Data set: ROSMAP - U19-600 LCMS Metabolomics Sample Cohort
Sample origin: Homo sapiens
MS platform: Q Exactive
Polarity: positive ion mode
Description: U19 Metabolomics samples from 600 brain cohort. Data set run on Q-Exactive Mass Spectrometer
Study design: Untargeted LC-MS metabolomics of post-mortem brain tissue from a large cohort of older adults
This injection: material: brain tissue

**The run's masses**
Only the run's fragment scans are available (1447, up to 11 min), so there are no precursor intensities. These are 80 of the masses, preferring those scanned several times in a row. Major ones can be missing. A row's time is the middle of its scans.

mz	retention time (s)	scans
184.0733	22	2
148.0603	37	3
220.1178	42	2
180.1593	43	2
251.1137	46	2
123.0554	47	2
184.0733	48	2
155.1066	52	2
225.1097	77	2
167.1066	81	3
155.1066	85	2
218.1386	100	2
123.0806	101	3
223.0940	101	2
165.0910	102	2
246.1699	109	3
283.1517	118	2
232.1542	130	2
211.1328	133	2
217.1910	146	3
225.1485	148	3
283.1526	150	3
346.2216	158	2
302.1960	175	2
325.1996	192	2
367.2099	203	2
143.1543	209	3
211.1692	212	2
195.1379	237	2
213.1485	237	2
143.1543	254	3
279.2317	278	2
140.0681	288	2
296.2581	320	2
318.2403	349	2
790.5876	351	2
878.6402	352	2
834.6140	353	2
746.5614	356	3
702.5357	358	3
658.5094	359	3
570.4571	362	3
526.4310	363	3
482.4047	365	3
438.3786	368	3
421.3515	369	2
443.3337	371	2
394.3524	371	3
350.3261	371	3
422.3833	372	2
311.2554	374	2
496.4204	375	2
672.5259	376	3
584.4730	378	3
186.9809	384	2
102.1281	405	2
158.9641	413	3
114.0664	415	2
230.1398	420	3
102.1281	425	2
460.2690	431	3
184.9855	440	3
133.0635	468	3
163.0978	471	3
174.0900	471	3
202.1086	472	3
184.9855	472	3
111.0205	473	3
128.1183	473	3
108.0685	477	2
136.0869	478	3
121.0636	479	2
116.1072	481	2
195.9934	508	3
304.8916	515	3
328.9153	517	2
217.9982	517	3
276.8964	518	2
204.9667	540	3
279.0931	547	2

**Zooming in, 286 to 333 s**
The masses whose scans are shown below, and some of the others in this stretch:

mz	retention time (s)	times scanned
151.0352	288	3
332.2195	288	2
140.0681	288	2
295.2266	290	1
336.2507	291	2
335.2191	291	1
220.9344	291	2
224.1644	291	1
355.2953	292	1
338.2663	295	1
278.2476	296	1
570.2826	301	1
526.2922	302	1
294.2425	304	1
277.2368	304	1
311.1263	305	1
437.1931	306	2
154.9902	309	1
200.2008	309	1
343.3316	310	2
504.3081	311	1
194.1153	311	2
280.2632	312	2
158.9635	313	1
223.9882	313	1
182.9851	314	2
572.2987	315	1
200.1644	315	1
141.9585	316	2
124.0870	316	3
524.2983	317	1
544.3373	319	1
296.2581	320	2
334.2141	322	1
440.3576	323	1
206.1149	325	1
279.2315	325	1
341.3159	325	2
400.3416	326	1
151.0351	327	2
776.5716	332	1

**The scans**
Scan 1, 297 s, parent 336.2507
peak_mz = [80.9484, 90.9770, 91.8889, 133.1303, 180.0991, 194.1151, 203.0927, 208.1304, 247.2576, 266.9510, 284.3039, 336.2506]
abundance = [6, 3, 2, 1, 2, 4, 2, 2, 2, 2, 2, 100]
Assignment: Tentative composition C18H35NNaO3+. A better scan would help confirm this.

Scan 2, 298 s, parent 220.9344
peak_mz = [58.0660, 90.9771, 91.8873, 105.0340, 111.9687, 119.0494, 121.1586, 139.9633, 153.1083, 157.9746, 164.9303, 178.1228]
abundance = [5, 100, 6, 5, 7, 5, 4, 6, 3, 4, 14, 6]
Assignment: Reads as inorganic or metal-containing ion.

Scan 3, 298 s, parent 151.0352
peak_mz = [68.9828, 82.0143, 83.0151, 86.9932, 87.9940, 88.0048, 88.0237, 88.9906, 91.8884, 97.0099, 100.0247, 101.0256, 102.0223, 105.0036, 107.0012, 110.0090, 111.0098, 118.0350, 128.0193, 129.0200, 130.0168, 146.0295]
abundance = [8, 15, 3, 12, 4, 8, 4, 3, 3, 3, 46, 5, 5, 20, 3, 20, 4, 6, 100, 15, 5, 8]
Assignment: Probably not a sample metabolite as such: magnesium adduct ion, MgC5H7N2O2+.

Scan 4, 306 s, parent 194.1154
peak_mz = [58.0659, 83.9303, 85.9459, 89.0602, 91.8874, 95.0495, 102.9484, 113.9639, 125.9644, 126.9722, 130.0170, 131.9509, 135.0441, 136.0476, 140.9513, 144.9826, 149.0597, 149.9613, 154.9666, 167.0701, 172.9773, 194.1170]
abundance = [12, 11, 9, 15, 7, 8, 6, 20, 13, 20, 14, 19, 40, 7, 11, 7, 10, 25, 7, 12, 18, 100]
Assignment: Reads as inorganic or metal-containing ion. A better scan would help confirm this.

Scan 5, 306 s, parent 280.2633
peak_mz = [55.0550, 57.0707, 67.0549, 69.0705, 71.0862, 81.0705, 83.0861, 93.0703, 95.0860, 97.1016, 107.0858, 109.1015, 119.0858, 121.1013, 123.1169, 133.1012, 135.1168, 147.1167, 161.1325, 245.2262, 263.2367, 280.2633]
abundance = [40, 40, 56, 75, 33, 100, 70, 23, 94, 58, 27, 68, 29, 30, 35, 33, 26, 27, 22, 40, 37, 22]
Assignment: Tentatively the lipid FA 18:2 amide (C18H33NO, [M+H]+).
Assigned peaks:
55.0550: C4H7+
57.0707: C4H9+
67.0549: C5H7+
69.0705: C5H9+
71.0862: C5H11+
81.0705: C6H9+ (C12H25NO lost)
83.0861: C6H11+ (C12H23NO lost)
93.0703: C7H9+ (C11H25NO lost)
95.0860: C7H11+ (C11H23NO lost)
97.1016: C7H13+ (C11H21NO lost)
107.0858: C8H11+ (C10H23NO lost)
109.1015: C8H13+ (C10H21NO lost)
119.0858: C9H11+
121.1013: C9H13+ (C9H21NO lost)
123.1169: C9H15+ (C9H19NO lost)
133.1012: C10H13+
135.1168: C10H15+ (C8H19NO lost)
147.1167: C11H15+
245.2262: C18H29+ (H2O + NH3 lost)
263.2367: C18H31O+ (NH3 lost)
280.2633: precursor

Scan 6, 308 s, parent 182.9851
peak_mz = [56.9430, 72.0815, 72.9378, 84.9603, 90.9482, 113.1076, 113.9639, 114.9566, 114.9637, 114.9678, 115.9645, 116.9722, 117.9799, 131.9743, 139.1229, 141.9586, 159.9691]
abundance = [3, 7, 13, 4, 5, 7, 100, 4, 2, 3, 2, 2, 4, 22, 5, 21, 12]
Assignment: Reads as inorganic or metal-containing ion.

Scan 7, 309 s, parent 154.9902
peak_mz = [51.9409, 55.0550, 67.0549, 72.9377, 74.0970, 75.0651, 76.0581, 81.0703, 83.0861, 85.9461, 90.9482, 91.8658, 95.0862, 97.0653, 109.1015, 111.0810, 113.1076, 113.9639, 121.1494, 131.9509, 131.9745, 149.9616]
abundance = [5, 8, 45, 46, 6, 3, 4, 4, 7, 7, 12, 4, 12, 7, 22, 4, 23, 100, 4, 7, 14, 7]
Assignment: Probably not a sample metabolite as such: iron adduct ion, FeC4H7N2O+.

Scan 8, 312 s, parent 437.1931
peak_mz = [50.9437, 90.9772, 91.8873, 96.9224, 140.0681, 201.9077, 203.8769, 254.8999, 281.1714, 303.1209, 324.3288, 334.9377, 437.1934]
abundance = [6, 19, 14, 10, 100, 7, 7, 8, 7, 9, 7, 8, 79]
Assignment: Tentative composition C24H30NaO6+. Another ion of the same compound would help confirm this. Much of the strong signal is not assigned to this ion.

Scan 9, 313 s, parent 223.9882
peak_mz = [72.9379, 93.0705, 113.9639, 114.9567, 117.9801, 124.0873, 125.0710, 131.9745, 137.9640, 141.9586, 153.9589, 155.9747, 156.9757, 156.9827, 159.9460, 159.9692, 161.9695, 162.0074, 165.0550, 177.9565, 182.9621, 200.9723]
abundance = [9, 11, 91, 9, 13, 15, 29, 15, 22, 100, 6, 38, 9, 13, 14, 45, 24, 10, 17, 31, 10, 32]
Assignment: Reads as inorganic or metal-containing ion.

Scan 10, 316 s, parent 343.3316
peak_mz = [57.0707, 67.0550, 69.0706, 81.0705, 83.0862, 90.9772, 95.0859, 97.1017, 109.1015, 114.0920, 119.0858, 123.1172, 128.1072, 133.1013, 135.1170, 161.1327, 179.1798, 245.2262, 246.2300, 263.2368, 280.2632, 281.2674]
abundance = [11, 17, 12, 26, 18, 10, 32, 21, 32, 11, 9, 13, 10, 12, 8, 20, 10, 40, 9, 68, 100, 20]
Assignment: By mass alone: 135.1170 C10H15+, 133.1013 C10H13+, 128.1072 C7H14NO+, 123.1172 C9H15+, 119.0858 C9H11+, 114.0920 C6H12NO+, 109.1015 C8H13+, 97.1017 C7H13+, 95.0859 C7H11+, 81.0705 C6H9+.

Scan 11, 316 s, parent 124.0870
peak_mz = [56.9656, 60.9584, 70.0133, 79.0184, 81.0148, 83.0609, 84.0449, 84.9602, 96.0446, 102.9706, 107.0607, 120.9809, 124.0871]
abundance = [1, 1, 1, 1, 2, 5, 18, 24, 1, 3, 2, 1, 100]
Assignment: Tentative composition C6H10N3+. A better scan would help confirm this.

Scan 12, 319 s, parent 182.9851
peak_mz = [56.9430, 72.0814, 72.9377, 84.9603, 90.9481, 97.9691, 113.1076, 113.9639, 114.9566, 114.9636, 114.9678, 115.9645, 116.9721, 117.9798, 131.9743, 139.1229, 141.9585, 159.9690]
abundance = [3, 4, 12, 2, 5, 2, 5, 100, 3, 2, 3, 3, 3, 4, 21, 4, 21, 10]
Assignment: Reads as inorganic or metal-containing ion.

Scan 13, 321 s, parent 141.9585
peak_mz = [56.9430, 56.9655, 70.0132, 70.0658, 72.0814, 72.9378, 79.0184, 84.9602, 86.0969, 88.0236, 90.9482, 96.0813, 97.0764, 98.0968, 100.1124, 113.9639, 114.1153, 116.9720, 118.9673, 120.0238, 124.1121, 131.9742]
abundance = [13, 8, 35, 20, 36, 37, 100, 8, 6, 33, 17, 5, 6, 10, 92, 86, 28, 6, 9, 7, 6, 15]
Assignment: Probably not a sample metabolite as such: iron adduct ion, FeC3H4NO2+. A better scan would help confirm this.

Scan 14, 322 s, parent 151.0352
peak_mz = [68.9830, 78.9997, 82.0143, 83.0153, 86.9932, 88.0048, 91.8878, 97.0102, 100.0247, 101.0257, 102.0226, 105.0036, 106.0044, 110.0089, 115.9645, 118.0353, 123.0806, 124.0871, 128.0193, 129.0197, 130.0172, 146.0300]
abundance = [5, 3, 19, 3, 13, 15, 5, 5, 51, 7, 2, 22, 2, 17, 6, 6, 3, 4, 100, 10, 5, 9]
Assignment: Probably not a sample metabolite as such: magnesium adduct ion, MgC5H7N2O2+.

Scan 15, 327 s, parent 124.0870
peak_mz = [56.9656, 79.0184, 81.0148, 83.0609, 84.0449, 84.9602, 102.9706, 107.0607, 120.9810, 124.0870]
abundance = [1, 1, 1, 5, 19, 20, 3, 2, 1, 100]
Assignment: The ion is C6H10N3+. A better scan would help confirm this.

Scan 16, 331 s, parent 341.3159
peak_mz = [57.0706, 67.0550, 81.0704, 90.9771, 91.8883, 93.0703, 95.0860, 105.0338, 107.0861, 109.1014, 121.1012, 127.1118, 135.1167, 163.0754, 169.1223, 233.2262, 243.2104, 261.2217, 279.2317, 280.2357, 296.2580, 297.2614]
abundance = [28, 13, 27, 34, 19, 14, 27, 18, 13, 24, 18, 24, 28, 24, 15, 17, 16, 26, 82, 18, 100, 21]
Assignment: Tentative composition C20H41N2O2+. A better scan would help confirm this.

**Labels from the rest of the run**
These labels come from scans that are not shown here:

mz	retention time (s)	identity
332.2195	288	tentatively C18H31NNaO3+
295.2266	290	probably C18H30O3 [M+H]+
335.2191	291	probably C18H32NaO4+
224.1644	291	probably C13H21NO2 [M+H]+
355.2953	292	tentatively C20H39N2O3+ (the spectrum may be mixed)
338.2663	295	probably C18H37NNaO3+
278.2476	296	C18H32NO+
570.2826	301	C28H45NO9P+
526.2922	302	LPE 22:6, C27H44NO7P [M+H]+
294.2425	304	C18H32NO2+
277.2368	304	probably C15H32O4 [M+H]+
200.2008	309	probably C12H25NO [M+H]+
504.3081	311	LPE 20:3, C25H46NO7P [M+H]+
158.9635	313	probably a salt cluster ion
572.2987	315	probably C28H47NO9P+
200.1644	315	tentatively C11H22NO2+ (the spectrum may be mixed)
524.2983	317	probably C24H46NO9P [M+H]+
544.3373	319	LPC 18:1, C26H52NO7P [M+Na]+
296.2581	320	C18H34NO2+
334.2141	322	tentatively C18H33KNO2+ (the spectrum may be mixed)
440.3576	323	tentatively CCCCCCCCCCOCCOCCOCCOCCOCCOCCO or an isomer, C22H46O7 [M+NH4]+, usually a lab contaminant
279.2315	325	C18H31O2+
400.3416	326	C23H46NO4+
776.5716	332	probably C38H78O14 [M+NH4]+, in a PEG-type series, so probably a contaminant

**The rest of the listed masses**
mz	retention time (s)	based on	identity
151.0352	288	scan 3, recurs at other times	probably a magnesium adduct ion (perhaps background, or a peak's tail)
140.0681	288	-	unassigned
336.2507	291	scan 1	tentatively C18H35NNaO3+
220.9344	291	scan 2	probably an inorganic or metal-containing ion
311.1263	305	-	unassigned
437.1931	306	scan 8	tentatively C24H30NaO6+ (the spectrum may be mixed)
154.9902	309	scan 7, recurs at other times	probably an iron adduct ion (perhaps background, or a peak's tail)
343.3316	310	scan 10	unassigned
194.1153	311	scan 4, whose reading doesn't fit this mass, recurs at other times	unassigned (perhaps background, or a peak's tail)
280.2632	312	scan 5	tentatively FA 18:2 amide, C18H33NO [M+H]+
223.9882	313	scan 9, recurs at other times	probably an inorganic or metal-containing ion (perhaps background, or a peak's tail)
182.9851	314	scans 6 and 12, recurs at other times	probably an inorganic or metal-containing ion (perhaps background, or a peak's tail)
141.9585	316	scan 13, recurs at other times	probably an iron adduct ion (perhaps background, or a peak's tail)
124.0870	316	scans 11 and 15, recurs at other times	tentatively C6H10N3+ (perhaps background, or a peak's tail)
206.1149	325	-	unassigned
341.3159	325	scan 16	tentatively C20H41N2O2+
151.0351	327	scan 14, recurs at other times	probably a magnesium adduct ion (perhaps background, or a peak's tail)